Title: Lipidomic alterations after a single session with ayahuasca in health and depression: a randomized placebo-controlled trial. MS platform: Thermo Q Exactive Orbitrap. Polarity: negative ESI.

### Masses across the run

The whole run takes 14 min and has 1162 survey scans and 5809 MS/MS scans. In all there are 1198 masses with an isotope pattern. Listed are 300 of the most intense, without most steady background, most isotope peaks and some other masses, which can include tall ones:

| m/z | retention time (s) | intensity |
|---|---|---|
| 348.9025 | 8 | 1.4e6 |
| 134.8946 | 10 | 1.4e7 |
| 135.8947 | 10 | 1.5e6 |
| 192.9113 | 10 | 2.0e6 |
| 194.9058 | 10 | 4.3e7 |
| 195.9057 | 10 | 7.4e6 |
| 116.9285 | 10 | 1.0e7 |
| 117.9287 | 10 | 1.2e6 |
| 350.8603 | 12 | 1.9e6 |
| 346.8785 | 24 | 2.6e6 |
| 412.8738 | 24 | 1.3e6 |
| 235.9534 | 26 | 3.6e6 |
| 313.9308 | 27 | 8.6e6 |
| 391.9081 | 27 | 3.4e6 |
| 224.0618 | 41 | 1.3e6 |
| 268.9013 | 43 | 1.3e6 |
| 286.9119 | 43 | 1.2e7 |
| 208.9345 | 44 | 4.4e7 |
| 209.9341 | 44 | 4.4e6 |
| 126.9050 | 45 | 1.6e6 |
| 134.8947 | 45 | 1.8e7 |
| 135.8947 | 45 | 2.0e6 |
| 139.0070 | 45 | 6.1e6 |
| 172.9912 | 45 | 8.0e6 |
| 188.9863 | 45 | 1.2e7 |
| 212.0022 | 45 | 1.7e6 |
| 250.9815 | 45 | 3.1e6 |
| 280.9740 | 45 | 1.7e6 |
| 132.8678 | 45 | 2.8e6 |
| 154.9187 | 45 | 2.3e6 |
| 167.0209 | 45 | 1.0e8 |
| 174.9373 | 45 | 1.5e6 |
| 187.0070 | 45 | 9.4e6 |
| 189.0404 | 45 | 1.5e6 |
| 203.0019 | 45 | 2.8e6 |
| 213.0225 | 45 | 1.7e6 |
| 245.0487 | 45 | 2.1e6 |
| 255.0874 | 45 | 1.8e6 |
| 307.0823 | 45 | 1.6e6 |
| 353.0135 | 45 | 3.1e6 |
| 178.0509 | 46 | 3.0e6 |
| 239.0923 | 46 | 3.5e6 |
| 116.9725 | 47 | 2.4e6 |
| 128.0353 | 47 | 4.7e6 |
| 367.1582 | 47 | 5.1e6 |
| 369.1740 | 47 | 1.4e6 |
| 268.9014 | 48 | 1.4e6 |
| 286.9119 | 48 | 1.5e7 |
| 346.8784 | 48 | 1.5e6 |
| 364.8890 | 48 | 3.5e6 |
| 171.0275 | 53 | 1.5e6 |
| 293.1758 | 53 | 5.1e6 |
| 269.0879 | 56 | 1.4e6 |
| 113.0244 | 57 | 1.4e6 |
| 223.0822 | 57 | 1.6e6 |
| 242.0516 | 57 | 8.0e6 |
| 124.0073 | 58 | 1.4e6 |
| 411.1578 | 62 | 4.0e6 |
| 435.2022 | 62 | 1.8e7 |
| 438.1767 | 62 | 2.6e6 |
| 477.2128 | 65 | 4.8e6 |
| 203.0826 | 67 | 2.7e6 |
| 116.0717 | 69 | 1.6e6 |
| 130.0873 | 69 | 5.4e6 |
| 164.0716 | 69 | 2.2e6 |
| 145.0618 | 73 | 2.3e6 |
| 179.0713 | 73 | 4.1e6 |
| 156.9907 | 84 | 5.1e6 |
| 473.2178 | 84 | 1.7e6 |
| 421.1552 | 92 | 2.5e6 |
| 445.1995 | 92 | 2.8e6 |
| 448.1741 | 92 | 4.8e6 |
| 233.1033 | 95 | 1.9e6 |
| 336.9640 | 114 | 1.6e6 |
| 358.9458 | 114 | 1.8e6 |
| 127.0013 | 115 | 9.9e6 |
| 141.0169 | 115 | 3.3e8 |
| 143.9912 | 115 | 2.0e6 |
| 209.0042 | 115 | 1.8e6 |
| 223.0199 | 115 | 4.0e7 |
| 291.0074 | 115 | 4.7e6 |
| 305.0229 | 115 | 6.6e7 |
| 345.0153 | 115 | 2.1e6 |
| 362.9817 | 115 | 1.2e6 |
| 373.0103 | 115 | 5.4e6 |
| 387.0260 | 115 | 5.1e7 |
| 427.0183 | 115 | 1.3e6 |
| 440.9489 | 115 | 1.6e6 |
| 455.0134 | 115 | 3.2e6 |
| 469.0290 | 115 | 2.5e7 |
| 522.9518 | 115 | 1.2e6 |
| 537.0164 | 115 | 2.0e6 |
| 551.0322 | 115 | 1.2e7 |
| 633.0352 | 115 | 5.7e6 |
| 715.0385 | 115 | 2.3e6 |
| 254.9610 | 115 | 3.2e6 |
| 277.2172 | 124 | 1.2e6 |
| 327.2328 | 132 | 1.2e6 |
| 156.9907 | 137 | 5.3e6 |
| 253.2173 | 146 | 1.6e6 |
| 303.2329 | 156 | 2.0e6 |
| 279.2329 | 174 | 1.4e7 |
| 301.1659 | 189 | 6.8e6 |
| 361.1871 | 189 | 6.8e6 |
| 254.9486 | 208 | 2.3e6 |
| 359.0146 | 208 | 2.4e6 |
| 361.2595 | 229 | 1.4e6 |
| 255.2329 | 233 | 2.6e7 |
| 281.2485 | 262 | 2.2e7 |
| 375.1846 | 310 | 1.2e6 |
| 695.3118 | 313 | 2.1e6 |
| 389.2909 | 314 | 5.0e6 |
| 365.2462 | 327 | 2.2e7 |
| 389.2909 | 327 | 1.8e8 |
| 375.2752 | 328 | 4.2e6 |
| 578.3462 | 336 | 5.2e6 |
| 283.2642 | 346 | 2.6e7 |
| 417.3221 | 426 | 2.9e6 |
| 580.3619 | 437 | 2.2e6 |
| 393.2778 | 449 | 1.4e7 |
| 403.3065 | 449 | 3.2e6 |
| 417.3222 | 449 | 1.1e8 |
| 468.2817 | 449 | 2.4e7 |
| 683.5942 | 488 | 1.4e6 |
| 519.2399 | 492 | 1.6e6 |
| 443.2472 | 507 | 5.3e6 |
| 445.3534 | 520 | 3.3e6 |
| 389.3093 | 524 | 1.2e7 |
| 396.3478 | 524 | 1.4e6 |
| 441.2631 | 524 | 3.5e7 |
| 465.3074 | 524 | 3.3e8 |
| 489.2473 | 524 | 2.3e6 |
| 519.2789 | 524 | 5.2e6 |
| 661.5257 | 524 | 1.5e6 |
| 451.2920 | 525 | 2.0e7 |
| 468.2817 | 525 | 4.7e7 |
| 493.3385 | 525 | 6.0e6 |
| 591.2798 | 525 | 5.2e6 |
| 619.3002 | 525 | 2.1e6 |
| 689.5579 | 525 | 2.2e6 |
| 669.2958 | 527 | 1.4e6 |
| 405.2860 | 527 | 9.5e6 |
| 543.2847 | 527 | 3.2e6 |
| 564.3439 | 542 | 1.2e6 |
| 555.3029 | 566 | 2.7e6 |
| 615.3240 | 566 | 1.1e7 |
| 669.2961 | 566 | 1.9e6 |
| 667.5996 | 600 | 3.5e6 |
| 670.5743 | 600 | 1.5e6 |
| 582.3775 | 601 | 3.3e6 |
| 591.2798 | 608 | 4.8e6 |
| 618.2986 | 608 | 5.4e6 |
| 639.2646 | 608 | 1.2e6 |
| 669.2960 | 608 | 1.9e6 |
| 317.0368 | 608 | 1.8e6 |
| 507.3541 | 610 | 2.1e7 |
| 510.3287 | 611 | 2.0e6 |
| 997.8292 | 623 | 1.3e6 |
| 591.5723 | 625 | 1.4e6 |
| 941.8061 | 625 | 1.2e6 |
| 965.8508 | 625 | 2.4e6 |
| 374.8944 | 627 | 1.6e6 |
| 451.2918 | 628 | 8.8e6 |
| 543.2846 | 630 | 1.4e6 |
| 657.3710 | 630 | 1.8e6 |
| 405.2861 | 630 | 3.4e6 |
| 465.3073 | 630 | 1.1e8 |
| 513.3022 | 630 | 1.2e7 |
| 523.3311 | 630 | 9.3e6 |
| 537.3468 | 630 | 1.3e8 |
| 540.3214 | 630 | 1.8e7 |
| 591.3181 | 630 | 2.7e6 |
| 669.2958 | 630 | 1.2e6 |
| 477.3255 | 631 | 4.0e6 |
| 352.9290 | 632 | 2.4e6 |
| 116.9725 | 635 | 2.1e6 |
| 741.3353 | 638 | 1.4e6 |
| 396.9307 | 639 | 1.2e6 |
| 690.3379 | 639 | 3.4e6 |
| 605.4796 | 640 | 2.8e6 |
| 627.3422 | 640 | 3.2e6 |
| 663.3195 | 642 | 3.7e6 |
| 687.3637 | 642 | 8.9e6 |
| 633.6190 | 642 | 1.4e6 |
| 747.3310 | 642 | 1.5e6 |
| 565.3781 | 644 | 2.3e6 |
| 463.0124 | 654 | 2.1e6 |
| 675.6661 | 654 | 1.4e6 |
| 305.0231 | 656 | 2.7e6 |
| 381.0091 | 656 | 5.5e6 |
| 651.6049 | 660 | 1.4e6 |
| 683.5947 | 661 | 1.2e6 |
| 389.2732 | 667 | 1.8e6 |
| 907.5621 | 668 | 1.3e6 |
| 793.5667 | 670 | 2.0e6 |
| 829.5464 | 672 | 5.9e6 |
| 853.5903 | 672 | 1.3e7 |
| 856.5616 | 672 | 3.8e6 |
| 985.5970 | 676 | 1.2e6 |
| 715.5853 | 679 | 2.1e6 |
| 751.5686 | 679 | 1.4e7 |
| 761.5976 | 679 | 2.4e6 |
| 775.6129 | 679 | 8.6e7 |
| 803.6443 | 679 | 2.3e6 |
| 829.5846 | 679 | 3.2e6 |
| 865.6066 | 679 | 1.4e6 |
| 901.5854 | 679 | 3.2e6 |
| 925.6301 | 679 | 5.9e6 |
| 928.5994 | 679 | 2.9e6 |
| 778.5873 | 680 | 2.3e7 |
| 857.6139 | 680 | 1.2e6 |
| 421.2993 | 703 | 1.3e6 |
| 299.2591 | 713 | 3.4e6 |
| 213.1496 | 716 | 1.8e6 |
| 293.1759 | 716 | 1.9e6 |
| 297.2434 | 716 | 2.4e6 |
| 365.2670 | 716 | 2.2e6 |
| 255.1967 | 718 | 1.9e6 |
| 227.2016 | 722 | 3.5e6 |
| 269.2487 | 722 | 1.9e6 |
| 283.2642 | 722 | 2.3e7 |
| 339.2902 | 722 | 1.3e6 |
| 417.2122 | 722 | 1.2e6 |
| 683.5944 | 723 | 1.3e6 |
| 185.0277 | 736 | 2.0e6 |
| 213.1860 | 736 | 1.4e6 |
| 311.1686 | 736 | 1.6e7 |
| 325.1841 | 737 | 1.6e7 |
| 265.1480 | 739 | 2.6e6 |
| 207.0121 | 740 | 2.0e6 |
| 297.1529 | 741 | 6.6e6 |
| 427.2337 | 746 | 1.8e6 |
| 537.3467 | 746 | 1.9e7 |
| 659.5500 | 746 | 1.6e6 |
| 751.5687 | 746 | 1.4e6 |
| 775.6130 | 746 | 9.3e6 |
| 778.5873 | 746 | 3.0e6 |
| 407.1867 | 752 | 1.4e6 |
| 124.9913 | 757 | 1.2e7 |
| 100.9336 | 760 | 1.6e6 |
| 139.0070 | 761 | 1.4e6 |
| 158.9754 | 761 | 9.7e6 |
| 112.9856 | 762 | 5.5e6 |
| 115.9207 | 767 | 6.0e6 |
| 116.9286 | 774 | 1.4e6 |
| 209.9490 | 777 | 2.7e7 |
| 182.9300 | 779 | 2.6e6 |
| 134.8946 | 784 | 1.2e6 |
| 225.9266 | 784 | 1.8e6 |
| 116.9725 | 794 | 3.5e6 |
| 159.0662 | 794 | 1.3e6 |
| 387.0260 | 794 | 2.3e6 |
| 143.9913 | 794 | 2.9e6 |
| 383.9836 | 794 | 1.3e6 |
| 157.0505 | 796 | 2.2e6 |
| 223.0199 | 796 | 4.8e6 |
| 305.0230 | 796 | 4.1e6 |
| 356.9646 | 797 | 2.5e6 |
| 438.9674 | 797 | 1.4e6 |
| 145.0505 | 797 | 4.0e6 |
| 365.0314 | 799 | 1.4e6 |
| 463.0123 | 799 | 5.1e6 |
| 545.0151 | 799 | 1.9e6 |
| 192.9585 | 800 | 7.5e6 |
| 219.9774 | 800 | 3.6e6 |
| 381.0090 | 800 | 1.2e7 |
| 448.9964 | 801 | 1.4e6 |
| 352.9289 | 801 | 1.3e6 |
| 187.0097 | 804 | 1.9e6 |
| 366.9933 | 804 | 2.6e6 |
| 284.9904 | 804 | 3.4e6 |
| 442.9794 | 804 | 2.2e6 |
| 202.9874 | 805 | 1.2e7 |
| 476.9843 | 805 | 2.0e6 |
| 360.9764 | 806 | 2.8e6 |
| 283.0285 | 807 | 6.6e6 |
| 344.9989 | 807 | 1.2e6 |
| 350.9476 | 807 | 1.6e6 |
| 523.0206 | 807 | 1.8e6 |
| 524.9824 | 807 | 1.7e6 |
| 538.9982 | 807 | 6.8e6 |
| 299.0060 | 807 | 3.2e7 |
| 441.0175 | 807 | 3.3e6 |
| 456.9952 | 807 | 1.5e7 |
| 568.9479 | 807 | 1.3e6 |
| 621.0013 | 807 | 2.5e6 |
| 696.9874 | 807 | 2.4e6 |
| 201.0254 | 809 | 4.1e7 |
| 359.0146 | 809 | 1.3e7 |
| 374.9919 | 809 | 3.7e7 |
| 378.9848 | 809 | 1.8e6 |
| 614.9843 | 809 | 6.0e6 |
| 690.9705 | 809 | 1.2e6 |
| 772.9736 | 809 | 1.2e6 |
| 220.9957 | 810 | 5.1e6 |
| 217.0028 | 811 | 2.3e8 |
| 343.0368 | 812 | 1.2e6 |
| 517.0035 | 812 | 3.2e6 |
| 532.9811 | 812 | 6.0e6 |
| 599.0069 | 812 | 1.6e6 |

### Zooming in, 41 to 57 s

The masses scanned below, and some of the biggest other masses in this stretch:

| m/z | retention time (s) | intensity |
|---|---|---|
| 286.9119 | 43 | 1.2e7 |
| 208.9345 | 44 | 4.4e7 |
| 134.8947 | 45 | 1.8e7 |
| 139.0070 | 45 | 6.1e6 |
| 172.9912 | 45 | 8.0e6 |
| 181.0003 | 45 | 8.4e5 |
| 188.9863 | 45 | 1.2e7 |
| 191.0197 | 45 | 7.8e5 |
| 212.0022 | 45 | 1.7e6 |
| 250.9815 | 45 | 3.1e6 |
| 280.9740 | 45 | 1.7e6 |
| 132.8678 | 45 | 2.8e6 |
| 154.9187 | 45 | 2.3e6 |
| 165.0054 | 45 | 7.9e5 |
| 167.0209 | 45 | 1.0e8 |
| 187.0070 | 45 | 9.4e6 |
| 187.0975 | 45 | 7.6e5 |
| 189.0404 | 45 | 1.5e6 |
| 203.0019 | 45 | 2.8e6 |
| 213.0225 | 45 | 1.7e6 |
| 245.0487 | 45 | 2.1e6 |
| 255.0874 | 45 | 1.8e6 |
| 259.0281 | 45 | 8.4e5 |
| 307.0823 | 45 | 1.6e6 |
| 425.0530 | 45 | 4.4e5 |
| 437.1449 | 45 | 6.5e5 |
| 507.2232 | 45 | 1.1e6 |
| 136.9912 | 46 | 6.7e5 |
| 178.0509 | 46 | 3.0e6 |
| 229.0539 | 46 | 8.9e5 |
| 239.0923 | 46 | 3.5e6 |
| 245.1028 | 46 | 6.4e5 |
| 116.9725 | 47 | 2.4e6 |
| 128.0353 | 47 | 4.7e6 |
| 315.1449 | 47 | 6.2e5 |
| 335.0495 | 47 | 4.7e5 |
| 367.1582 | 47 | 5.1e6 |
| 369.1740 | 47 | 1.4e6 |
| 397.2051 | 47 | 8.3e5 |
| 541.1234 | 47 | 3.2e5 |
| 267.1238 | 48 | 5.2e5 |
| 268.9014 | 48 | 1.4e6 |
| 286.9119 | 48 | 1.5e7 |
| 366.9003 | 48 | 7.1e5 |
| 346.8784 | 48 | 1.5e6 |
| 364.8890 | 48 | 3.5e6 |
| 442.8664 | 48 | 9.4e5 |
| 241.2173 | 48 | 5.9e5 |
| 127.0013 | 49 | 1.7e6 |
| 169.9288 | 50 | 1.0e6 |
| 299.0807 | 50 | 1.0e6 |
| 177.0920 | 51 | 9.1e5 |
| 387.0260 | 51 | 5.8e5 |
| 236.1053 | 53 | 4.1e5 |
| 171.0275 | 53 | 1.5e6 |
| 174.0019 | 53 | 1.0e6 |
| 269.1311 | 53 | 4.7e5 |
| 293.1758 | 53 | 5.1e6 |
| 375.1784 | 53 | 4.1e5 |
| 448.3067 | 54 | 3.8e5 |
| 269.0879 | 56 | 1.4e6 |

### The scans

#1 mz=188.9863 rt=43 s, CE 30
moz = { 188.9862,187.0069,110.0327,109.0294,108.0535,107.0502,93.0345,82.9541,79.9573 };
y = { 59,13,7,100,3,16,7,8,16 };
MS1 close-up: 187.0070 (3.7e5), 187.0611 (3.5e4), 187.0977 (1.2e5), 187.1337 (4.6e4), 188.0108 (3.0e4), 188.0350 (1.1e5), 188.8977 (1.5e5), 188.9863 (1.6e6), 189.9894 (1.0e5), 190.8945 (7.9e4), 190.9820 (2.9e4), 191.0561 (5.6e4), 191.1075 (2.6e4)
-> Ion C6H5O5S-, likely [M-H]- of C6H6O5S; structure open.
Peaks: m/z 93.0345 C6H5O- (loss of O4S); m/z 109.0294 C6H5O2- (loss of SO3); m/z 188.9862 precursor
Possible structures for C6H6O5S [M-H]- (probability): Pyrocatechol sulfate, O=S(=O)(O)Oc1ccccc1O 0.45; Quinol sulfate, O=S(=O)(O)Oc1ccc(O)cc1 0.05; 2,6-dioxocyclohex-3-ene-1-sulfonic acid, O=C1C=CCC(=O)C1S(=O)(=O)O 0.03; none of these 0.47

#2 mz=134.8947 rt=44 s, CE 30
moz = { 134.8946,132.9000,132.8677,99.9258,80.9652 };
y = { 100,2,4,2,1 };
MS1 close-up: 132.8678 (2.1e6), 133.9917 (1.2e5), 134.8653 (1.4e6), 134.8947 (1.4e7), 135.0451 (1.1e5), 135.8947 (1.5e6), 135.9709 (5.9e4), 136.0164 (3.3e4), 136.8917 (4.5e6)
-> Likely inorganic or metal-containing ion.

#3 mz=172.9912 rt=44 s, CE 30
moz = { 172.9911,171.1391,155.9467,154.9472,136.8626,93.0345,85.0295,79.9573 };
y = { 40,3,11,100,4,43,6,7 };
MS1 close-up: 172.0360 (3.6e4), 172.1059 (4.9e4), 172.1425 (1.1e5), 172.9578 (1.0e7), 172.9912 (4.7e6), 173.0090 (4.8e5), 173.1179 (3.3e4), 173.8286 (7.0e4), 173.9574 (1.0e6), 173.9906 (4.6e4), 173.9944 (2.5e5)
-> Composition C6H5O4S-; not identified further. This scan alone may not settle the call. Much of the strong signal is not assigned to this ion. The spectrum may be mixed.

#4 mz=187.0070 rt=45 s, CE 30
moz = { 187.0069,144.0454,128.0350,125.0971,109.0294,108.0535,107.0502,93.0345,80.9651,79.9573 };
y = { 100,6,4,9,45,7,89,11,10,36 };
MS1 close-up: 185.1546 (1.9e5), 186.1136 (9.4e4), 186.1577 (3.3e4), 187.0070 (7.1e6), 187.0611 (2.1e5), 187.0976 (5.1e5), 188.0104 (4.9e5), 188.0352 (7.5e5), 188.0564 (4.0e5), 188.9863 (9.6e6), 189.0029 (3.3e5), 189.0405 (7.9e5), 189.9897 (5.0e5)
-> Ion C7H7O4S-, likely [M-H]- of C7H8O4S; structure open. Likely class: Organic sulfuric acids and derivatives.
Peaks: m/z 80.9651 HO3S- (loss of C7H6O); m/z 93.0345 C6H5O- (loss of CH2O3S); m/z 107.0502 C7H7O- (loss of SO3); m/z 109.0294 C6H5O2- (loss of CH2O2S); m/z 187.0069 precursor
Possible structures for C7H8O4S [M-H]- (probability): p-Cresol sulfate, Cc1ccc(OS(=O)(=O)O)cc1 0.23; o-cresol sulfate, Cc1ccccc1OS(=O)(=O)O 0.07; (3-methylphenyl) hydrogen sulfate, Cc1cccc(OS(=O)(=O)O)c1 0.03; none of these 0.67

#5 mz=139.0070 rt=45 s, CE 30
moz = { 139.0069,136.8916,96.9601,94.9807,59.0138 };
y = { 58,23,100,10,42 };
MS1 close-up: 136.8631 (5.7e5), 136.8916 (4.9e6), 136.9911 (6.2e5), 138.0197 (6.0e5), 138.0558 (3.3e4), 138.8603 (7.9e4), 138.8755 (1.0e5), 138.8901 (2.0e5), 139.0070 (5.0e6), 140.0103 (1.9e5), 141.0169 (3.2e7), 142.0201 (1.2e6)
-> Ion C3H7O4S-, likely [M-H]- of C3H8O4S; structure open.
Peaks: m/z 59.0138 C2H3O2- (loss of CH4O2S); m/z 94.9807 CH3O3S- (loss of C2H4O); m/z 96.9601 HO4S- (loss of C3H6); m/z 139.0069 precursor

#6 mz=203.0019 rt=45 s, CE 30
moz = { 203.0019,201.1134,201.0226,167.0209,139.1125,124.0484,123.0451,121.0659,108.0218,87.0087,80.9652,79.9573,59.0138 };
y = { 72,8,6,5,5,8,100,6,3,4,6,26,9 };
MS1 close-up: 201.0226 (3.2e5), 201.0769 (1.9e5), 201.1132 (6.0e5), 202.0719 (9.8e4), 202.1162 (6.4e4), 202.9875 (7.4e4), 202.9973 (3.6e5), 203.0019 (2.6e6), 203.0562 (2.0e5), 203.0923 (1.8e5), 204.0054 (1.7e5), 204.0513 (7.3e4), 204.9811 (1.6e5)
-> Composition C7H7O5S-; not identified further.
Peaks: m/z 59.0138 C2H3O2- (loss of C5H4O3S); m/z 80.9652 HO3S- (loss of C7H6O2); m/z 123.0451 C7H7O2- (loss of SO3); m/z 203.0019 precursor

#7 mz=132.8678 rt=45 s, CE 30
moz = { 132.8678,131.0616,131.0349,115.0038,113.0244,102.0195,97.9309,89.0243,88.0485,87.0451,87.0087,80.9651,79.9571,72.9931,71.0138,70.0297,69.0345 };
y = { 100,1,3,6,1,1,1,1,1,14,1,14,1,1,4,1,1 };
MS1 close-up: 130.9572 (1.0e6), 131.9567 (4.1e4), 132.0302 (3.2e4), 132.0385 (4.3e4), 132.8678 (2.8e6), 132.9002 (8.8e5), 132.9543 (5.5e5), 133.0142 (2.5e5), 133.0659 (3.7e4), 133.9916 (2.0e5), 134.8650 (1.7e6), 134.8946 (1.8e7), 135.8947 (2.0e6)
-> No confident formula. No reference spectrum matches.

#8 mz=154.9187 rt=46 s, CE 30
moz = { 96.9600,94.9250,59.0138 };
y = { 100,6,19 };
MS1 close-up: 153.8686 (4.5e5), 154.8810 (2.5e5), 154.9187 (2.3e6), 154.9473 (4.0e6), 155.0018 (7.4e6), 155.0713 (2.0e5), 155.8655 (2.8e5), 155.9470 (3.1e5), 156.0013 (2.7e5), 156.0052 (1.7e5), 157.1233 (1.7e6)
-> Likely inorganic or metal-containing ion. The spectrum may be mixed.

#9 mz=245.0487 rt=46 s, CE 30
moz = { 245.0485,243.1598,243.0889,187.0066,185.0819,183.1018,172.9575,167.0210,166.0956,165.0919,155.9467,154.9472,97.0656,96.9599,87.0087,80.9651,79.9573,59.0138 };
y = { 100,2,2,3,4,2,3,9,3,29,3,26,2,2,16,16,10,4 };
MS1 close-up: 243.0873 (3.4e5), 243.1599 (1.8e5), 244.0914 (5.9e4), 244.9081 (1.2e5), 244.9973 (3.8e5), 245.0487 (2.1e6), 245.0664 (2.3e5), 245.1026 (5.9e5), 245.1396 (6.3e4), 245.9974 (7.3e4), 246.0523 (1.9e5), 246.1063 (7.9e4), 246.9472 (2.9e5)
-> Tentative composition C10H13O5S-. The call may need more than this one scan.
Peaks: m/z 59.0138 C2H3O2- (loss of C8H10O3S); m/z 80.9651 HO3S- (loss of C10H12O2); m/z 87.0087 C3H3O3- (loss of C7H10O2S); m/z 96.9599 HO4S- (loss of C10H12O); m/z 97.0656 C6H9O- (loss of C4H4O4S); m/z 165.0919 C10H13O2- (loss of SO3); m/z 185.0819 C9H13O4- (loss of COS); m/z 187.0066 C7H7O4S- (loss of C3H6O); m/z 245.0485 precursor

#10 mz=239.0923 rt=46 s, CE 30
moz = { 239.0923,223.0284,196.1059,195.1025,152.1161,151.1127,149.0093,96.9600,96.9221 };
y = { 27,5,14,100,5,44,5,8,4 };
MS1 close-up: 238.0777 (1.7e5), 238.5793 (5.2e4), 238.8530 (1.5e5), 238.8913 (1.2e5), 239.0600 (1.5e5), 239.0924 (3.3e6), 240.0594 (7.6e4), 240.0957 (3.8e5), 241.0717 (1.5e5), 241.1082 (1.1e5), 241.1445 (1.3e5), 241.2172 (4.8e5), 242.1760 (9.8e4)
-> Ion C12H15O5-, likely [M-H]- of C12H16O5; structure open.
Peaks: m/z 151.1127 C10H15O- (loss of C2O4); m/z 195.1025 C11H15O3- (loss of CO2); m/z 239.0923 precursor
Possible structures for C12H16O5 [M-H]- (probability): CMPF, CCCc1oc(CCC(=O)O)c(C(=O)O)c1C 0.31; 3,4-dimethyl-5-carboxyethyl-2-furanpropanoic acid, Cc1c(CCC(=O)O)oc(CCC(=O)O)c1C 0.17; 2-carboxyethyl-5-furanpentanoic acid, O=C(O)CCCCc1ccc(CCC(=O)O)o1 0.05; none of these 0.47

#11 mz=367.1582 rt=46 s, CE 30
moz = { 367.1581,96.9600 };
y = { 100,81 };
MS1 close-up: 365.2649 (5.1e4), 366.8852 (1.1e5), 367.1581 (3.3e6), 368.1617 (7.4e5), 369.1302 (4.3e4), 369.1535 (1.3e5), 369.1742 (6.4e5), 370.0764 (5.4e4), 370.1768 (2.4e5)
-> [M-H]- of C19H28O5S; best candidate, uncertain: dehydroepiandrosterone sulfate, CC12CCC3C(CC=C4CC(OS(=O)(=O)O)CCC43C)C1CCC2=O.
Peaks: m/z 96.9600 HO4S-; m/z 367.1581 precursor
Possible structures for C19H28O5S [M-H]- (probability): dehydroepiandrosterone sulfate, CC12CCC3C(CC=C4CC(OS(=O)(=O)O)CCC43C)C1CCC2=O 0.59; CC1CC2C(CC=C3CC(OS(=O)(=O)O)CCC32C)C2CCC(=O)C12 0.08; testosterone sulfate, CC12CCC(=O)C=C1CCC1C2CCC2(C)C(OS(=O)(=O)O)CCC12 0.04; none of these 0.29

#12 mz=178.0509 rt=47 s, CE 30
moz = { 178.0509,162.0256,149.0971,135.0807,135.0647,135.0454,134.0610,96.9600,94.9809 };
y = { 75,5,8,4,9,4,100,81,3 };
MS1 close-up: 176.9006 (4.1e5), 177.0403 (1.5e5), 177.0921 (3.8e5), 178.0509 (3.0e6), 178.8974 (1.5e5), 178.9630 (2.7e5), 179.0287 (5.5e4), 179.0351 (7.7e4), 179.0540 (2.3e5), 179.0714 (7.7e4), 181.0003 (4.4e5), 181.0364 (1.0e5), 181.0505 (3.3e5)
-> Ion C9H8NO3-, likely [M-H]- of C9H9NO3; structure open.
Peaks: m/z 134.0610 C8H8NO- (loss of CO2); m/z 135.0454 C8H7O2- (loss of HNCO); m/z 178.0509 precursor
Possible structures for C9H9NO3 [M-H]- (probability): Hippuric acid, O=C(O)CNC(=O)c1ccccc1 0.37; 5-(4-hydroxyphenyl)-1,3-oxazolidin-2-one, O=C1NCC(c2ccc(O)cc2)O1 0.11; [CH-]=[NH+]C1=CC2OC2(C=CC(=O)O)C1 0.05; 4-Acetamidobenzoic acid, CC(=O)Nc1ccc(C(=O)O)cc1 0.04; none of these 0.43

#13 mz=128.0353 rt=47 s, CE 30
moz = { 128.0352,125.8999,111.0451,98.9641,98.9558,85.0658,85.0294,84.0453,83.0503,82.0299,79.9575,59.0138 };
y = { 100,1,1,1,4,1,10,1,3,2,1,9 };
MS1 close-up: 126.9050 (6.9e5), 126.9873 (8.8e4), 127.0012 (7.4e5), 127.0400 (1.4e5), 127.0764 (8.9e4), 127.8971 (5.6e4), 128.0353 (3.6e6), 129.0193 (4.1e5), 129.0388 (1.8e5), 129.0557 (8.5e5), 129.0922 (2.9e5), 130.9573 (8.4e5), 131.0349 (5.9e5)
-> Composition C5H6NO3-; not identified further.
Peaks: m/z 59.0138 C2H3O2- (loss of C3H3NO); m/z 82.0299 C4H4NO- (loss of CH2O2); m/z 84.0453 C4H6NO- (loss of CO2); m/z 85.0294 C4H5O2- (loss of HNCO); m/z 128.0352 precursor

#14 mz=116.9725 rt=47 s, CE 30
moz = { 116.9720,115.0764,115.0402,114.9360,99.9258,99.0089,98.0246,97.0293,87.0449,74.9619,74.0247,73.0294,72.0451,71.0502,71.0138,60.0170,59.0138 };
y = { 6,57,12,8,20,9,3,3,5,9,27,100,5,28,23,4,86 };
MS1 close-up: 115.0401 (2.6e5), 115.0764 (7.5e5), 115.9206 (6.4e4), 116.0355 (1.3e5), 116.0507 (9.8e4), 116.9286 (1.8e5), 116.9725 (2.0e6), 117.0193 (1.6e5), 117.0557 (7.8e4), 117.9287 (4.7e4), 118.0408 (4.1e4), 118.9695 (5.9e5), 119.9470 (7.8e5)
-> No confident formula. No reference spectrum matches.

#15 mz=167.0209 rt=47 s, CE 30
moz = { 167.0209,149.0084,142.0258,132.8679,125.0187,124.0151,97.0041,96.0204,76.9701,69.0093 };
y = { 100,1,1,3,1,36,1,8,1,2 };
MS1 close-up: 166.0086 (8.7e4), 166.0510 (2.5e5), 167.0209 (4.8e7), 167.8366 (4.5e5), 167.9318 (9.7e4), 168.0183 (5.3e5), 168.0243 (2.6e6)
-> [M-H]-, C5H4N4O3, O=c1[nH]c(=O)c2[nH]c(=O)[nH]c2[nH]1, Uric acid [level 2]. Compound class: Imidazopyrimidines.
Peaks: m/z 69.0093 C2HN2O- (loss of C3H2N2O2); m/z 96.0204 C3H2N3O- (loss of C2HNO2); m/z 97.0041 C3HN2O2- (loss of C2H2N2O); m/z 124.0151 C4H2N3O2- (loss of HNCO); m/z 167.0209 precursor

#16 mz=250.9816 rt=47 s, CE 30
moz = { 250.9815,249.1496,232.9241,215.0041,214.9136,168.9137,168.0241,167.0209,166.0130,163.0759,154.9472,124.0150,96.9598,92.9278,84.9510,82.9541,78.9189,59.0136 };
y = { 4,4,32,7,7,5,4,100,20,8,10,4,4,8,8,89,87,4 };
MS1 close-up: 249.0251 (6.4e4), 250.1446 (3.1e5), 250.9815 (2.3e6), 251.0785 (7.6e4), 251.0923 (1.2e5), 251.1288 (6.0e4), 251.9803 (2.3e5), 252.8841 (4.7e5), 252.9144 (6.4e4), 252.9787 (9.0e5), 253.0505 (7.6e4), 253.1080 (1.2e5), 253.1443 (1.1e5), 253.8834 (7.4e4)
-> Likely inorganic or metal-containing ion.

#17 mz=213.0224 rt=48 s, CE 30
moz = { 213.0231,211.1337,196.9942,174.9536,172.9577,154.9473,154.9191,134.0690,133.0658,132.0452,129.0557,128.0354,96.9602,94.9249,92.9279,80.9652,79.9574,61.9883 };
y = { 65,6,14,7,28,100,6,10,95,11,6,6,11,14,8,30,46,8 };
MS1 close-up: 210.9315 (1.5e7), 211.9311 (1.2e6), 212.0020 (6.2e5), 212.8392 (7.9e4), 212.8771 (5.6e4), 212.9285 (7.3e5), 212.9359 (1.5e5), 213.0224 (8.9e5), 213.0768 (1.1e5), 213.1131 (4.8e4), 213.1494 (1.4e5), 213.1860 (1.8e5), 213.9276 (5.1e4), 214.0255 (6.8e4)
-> Likely inorganic or metal-containing ion. The spectrum may be mixed.

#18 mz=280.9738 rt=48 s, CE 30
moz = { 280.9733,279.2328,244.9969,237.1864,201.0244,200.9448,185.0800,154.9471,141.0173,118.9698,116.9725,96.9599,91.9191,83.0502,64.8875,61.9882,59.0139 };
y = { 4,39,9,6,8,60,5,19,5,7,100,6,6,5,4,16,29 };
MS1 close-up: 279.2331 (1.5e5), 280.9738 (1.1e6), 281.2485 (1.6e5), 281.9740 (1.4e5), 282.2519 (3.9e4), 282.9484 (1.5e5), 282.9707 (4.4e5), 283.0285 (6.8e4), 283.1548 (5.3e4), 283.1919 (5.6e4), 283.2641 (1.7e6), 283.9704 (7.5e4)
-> Likely inorganic or metal-containing ion. This scan alone may not settle the call.

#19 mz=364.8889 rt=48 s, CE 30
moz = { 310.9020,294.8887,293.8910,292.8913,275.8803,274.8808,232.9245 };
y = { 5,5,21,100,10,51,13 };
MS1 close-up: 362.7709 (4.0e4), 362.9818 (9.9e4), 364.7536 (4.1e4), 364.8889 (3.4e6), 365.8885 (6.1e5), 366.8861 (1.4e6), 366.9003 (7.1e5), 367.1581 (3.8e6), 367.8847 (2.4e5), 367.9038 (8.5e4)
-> Likely inorganic or metal-containing ion.

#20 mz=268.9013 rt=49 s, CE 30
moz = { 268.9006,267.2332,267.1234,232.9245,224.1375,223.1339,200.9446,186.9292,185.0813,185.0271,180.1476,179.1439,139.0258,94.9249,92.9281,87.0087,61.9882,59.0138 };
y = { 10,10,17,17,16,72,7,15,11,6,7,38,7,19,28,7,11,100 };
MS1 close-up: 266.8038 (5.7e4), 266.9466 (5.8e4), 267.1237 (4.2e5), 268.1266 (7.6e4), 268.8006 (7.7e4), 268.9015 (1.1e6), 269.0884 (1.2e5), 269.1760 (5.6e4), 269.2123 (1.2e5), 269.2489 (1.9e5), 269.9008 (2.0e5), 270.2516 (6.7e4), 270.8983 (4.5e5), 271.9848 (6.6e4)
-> Precursor loses HCl to 232.9245. Small ions: 59.0138 C2H3O2-. No confident formula. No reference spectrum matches.

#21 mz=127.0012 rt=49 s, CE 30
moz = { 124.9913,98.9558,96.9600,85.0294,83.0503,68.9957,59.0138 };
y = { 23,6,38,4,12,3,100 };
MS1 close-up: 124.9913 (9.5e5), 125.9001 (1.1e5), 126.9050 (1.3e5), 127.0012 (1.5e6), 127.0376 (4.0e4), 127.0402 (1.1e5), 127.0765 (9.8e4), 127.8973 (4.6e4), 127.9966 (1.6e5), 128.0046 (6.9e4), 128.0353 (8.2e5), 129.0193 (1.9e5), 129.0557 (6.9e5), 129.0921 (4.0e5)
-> Small ions: 59.0138 C2H3O2-. No confident formula. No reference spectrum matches.

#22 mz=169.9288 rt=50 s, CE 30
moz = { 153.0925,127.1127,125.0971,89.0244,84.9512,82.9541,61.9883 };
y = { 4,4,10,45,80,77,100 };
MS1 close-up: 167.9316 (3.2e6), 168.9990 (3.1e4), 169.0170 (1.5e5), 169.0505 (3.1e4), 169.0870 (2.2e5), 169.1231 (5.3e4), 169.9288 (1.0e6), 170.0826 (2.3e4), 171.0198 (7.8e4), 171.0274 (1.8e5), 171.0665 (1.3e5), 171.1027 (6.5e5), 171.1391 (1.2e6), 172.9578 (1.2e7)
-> No confident formula. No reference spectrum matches.

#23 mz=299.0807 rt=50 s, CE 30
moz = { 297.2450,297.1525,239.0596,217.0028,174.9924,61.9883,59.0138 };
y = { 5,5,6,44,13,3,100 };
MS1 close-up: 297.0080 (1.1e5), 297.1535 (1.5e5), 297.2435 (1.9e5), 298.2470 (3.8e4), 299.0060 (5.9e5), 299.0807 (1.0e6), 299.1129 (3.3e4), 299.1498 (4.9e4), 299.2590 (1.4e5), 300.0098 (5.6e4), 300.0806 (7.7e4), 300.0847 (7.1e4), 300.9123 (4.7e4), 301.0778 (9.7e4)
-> [M+Cl]- of C13H16N2O4; best candidate, uncertain: Phenylacetylglutamine, NC(=O)CCC(NC(=O)Cc1ccccc1)C(=O)O. This ion alone may not settle the call.
Peaks: m/z 59.0138 C2H3O2-; m/z 174.9924 C5H4ClN2O3- (loss of C8H12O); m/z 217.0028 C7H6ClN2O4- (loss of C6H10); m/z 239.0596 C11H12ClN2O2- (loss of C2H4O2)

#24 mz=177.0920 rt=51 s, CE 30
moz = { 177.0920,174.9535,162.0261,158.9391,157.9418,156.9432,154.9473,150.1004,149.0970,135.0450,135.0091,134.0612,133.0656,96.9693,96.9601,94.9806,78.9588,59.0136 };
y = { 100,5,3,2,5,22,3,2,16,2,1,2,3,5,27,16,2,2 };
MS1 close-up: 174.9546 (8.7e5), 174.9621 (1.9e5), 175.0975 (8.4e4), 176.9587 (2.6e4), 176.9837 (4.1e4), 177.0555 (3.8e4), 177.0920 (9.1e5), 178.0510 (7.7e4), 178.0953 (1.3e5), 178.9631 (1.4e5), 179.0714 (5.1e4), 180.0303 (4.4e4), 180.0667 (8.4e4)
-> Ion C11H13O2-, likely [M-H]- of C11H14O2; structure open.

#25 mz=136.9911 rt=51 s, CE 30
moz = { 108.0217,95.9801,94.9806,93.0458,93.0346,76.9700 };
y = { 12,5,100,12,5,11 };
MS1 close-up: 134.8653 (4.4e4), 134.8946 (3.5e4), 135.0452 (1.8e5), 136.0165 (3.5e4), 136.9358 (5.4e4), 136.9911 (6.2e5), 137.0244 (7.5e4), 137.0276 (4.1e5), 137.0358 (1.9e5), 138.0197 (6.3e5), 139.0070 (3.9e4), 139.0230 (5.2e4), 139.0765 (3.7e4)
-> Likely inorganic or metal-containing ion. The spectrum may be mixed.

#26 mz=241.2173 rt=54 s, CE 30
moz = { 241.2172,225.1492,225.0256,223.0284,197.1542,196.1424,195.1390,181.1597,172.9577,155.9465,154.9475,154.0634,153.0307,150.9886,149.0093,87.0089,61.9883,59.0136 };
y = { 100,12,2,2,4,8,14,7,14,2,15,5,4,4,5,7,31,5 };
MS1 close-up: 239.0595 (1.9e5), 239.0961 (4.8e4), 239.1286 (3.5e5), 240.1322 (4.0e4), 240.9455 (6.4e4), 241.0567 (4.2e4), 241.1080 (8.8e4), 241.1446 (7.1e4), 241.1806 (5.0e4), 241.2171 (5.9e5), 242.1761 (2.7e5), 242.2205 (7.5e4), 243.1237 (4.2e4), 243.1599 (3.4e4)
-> Tentative composition C15H29O2-.

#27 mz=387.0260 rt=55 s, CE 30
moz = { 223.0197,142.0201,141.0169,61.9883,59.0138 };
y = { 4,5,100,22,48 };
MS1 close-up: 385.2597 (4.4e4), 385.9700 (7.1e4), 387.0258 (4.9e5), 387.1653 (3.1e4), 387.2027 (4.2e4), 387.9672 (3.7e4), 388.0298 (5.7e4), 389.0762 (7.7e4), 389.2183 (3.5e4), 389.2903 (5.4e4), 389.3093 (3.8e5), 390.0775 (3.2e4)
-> Probably not a sample metabolite as such: salt cluster ion, C10H15O10Na4-.

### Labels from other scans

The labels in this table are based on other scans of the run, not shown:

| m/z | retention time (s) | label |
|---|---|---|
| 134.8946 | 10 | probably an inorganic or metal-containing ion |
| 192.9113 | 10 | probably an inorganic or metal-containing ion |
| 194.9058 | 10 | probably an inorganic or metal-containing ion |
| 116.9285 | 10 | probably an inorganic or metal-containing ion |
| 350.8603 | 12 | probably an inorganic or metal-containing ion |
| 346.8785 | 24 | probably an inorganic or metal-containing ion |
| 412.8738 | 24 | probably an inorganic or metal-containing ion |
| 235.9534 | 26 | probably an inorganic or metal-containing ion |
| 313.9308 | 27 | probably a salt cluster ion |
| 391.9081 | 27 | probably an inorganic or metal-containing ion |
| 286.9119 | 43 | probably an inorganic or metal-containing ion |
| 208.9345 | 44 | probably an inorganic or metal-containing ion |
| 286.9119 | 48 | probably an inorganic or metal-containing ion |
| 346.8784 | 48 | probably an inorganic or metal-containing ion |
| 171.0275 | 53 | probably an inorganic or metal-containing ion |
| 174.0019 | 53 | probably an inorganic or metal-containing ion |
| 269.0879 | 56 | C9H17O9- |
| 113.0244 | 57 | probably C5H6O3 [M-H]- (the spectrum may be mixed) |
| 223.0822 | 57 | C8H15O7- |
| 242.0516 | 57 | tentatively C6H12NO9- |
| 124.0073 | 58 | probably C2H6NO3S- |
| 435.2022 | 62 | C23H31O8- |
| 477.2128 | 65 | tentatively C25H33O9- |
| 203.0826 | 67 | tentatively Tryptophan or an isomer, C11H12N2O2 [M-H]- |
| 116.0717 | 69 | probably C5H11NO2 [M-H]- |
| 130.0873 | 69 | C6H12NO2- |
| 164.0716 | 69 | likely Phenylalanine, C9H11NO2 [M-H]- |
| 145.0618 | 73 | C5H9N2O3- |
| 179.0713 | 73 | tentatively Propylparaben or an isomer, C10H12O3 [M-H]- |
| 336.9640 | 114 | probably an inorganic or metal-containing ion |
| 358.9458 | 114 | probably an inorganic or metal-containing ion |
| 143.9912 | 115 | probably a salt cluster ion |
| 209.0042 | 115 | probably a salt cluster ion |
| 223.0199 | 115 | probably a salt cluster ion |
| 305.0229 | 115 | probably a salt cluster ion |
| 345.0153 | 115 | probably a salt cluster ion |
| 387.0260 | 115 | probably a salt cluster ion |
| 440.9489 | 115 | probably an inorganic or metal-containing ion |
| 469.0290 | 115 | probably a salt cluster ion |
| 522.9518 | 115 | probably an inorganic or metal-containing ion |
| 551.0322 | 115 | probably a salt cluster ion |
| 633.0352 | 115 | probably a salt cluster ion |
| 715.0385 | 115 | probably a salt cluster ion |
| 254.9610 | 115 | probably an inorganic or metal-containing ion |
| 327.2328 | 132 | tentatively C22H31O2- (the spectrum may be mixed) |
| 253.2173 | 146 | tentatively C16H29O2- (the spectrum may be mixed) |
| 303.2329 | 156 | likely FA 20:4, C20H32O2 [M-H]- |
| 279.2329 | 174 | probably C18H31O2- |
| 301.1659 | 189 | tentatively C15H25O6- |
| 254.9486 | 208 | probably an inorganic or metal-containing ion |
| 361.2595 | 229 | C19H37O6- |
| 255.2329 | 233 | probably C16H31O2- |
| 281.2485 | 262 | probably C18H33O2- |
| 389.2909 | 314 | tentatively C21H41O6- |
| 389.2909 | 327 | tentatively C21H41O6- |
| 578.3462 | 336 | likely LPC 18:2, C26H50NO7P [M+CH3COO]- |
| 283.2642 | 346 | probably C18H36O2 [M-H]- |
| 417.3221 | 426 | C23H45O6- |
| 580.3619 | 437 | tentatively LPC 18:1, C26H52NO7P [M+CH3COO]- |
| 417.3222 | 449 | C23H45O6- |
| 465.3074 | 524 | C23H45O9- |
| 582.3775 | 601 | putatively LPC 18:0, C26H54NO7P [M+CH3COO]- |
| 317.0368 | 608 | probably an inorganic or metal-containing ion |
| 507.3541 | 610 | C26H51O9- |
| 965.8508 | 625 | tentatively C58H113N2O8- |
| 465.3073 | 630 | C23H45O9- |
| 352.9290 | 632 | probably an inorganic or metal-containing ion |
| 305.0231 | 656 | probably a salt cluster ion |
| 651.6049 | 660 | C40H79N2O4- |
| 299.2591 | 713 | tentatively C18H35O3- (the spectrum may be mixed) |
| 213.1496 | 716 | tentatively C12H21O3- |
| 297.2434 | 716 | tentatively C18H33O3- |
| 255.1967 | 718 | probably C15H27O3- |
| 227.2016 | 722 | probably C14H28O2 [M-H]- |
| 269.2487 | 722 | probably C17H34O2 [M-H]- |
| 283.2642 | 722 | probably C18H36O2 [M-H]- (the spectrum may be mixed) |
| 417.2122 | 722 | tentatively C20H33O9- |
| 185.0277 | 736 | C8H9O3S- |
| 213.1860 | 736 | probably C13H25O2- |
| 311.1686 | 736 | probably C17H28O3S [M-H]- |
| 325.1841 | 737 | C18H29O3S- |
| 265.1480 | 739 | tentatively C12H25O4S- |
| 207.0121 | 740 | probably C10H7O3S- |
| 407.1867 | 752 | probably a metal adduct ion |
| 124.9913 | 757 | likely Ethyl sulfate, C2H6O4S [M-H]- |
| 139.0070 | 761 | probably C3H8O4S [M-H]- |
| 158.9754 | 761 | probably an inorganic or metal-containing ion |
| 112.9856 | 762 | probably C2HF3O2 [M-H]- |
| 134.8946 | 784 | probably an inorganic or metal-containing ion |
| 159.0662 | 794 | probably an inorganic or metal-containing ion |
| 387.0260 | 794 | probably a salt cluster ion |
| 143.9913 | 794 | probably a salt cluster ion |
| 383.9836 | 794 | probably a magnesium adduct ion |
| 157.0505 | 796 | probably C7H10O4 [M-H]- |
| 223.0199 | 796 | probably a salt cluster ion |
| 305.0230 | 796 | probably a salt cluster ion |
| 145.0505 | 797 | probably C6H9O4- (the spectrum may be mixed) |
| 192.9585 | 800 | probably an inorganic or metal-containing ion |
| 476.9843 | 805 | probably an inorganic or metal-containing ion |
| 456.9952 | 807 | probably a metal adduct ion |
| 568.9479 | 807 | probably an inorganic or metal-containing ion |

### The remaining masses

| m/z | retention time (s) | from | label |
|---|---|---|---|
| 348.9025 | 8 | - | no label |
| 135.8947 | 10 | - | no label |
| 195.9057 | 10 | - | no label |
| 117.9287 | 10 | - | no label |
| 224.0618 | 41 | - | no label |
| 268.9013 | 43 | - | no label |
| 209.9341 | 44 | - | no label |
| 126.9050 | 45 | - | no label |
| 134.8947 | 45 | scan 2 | probably an inorganic or metal-containing ion |
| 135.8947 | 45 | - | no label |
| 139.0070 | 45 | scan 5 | probably C3H8O4S [M-H]- |
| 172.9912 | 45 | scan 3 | probably C6H5O4S- (the spectrum may be mixed) |
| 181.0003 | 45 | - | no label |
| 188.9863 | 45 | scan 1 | probably C6H6O5S [M-H]- |
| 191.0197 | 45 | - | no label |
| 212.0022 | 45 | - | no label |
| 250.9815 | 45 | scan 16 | probably an inorganic or metal-containing ion |
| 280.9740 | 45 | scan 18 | probably an inorganic or metal-containing ion |
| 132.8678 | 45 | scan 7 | no label |
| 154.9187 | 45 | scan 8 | probably an inorganic or metal-containing ion |
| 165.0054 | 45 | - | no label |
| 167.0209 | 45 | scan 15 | putatively Uric acid, C5H4N4O3 [M-H]- |
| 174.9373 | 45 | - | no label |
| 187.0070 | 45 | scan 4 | probably C7H8O4S [M-H]- |
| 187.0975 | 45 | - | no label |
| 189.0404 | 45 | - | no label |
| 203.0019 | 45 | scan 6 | C7H7O5S- |
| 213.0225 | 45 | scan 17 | probably an inorganic or metal-containing ion |
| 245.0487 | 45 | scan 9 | tentatively C10H13O5S- |
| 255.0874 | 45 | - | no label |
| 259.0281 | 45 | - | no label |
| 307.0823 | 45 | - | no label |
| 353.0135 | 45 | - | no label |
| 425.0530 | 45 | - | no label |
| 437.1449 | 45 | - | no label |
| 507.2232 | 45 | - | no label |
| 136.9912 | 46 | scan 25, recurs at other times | probably an inorganic or metal-containing ion (perhaps background, or a peak's tail) |
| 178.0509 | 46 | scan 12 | probably C9H9NO3 [M-H]- |
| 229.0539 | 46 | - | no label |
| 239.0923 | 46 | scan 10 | probably C12H16O5 [M-H]- |
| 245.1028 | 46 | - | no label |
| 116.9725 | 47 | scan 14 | no label |
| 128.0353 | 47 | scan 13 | C5H6NO3- |
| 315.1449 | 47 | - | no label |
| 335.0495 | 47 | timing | probably [2M-H]- of the molecule that gives 167.0209 (putatively Uric acid) |
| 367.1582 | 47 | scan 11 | tentatively dehydroepiandrosterone sulfate, C19H28O5S [M-H]- |
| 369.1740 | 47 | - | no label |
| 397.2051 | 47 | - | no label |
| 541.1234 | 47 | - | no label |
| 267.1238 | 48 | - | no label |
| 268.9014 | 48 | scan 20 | no label |
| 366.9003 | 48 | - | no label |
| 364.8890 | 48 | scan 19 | probably an inorganic or metal-containing ion |
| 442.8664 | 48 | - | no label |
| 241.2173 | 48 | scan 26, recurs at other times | tentatively C15H29O2- (perhaps background, or a peak's tail) |
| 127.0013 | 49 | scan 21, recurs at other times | no label (perhaps background, or a peak's tail) |
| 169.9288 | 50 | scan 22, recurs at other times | no label (perhaps background, or a peak's tail) |
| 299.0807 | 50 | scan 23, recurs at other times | tentatively Phenylacetylglutamine, C13H16N2O4 [M+Cl]- (perhaps background, or a peak's tail) |
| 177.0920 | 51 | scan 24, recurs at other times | probably C11H14O2 [M-H]- (perhaps background, or a peak's tail) |
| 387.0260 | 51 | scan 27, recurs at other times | probably a salt cluster ion (perhaps background, or a peak's tail) |
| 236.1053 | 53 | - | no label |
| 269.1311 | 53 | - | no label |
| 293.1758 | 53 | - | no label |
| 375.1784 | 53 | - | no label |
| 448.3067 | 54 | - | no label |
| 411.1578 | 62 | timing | probably [M+Cl]- of the molecule that gives 435.2022 (C21H28O6) |
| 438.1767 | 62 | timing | probably [M+NO3]- of the molecule that gives 435.2022 (C21H28O6) |
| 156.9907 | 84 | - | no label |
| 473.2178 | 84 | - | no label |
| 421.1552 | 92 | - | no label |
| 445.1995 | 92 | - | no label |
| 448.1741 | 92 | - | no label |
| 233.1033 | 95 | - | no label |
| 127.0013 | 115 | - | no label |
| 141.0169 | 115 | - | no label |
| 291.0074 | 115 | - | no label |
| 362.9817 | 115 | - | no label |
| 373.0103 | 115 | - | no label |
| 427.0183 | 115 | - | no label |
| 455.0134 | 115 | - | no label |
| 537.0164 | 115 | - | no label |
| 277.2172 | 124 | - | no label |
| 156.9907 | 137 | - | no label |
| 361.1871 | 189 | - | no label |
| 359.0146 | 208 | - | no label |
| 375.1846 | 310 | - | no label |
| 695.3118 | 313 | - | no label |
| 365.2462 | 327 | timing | probably [M+Cl]- of the molecule that gives 389.2909 (tentatively C19H38O4) |
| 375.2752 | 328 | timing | probably [M+HCOO]- of the molecule that gives 389.2909 (tentatively C19H38O4) |
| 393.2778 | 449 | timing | probably [M+Cl]- of the molecule that gives 417.3222 (C21H42O4) |
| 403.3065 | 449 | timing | probably [M+HCOO]- of the molecule that gives 417.3222 (C21H42O4) |
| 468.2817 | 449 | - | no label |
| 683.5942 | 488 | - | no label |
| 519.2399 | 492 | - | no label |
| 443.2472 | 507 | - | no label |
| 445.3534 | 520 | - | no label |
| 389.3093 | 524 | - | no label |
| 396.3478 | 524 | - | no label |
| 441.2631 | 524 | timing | probably [M+Cl]- of the molecule that gives 465.3074 (C21H42O7) |
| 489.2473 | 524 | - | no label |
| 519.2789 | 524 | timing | probably [M+CF3COO]- of the molecule that gives 465.3074 (C21H42O7) |
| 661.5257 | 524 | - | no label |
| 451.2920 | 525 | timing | probably [M+HCOO]- of the molecule that gives 465.3074 (C21H42O7) |
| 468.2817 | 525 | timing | probably [M+NO3]- of the molecule that gives 465.3074 (C21H42O7) |
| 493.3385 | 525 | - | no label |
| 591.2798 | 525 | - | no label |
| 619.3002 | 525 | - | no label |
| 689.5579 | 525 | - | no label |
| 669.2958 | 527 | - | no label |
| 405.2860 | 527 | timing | probably [M-H]- of the molecule that gives 465.3074 (C21H42O7) |
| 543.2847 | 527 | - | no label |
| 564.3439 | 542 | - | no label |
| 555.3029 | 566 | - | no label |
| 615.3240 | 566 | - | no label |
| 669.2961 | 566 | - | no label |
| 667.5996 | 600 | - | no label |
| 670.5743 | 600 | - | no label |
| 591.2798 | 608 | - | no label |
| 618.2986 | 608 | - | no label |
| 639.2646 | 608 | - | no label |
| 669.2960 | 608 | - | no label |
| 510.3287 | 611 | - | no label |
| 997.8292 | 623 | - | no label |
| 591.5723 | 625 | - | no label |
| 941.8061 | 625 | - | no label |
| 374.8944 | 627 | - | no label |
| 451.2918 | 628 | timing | probably [M+HCOO]- of the molecule that gives 465.3073 (C21H42O7) |
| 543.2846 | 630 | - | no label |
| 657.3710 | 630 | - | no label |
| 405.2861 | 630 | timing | probably [M-H]- of the molecule that gives 465.3073 (C21H42O7) |
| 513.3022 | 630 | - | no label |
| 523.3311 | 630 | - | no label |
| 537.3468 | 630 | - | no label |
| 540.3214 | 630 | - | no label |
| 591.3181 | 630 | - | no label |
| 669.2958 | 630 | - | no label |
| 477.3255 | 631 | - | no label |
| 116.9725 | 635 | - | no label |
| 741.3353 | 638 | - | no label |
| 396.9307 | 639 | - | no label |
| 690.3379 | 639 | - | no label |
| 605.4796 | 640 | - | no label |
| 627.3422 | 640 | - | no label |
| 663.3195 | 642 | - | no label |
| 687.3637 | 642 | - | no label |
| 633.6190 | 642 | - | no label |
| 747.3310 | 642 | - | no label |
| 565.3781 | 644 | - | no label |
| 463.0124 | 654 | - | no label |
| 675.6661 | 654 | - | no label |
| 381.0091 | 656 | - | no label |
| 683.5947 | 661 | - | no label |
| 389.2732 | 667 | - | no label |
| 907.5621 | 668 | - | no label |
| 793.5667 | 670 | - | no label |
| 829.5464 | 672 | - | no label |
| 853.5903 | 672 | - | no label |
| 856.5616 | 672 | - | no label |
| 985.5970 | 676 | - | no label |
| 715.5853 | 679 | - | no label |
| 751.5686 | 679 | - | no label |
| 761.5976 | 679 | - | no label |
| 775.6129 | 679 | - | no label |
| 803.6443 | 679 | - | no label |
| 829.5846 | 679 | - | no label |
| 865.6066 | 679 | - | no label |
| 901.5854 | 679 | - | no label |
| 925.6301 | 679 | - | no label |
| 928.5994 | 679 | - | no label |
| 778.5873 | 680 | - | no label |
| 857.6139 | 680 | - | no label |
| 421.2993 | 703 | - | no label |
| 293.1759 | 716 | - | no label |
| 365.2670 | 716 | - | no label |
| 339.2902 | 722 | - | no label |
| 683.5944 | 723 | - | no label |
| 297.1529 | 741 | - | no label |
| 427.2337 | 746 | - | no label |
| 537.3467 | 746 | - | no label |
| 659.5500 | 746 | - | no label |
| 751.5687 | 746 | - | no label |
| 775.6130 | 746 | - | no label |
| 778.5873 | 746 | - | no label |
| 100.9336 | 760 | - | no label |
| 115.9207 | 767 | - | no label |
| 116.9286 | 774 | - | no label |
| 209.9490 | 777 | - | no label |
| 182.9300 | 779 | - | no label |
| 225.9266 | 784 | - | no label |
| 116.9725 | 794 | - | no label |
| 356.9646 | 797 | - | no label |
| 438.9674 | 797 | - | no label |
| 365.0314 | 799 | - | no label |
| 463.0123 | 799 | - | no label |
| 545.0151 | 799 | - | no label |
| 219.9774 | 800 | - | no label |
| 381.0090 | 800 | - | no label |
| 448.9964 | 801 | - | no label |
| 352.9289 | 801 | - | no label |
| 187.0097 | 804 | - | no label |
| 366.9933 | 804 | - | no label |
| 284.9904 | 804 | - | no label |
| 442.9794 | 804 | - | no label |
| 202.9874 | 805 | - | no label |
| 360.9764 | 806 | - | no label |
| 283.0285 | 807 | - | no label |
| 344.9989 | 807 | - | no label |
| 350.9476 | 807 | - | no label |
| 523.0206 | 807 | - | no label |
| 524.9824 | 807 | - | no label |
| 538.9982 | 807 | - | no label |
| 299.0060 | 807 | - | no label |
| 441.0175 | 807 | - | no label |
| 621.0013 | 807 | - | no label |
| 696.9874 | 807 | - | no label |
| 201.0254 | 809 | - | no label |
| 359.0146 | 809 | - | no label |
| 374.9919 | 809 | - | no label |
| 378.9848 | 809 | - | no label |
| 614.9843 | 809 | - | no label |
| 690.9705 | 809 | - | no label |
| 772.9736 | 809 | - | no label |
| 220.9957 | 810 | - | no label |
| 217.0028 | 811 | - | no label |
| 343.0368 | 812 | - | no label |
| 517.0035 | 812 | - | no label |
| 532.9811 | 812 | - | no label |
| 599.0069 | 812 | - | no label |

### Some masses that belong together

- At 45 s, 2 masses probably come from one molecule, putatively Uric acid (C5H4N4O3): 167.0209 [M-H]- and 335.0495 [2M-H]-.
- At 62 s, 3 masses probably come from one molecule, C21H28O6: 435.2022 [M+CH3COO]-, 411.1578 [M+Cl]- and 438.1767 [M+NO3]-.
- At 327 s, 3 masses probably come from one molecule, C19H38O4: 389.2909 [M+CH3COO]-, 375.2752 [M+HCOO]- and 365.2462 [M+Cl]-.
- At 449 s, 3 masses probably come from one molecule, C21H42O4: 417.3222 [M+CH3COO]-, 403.3065 [M+HCOO]- and 393.2778 [M+Cl]-.
- At 524 s, 6 masses probably come from one molecule, C21H42O7: 465.3074 [M+CH3COO]-, 405.2860 [M-H]-, 451.2920 [M+HCOO]-, 441.2631 [M+Cl]-, 468.2817 [M+NO3]- and 519.2789 [M+CF3COO]-.
- At 630 s, 3 masses probably come from one molecule, C21H42O7: 465.3073 [M+CH3COO]-, 405.2861 [M-H]- and 451.2918 [M+HCOO]-.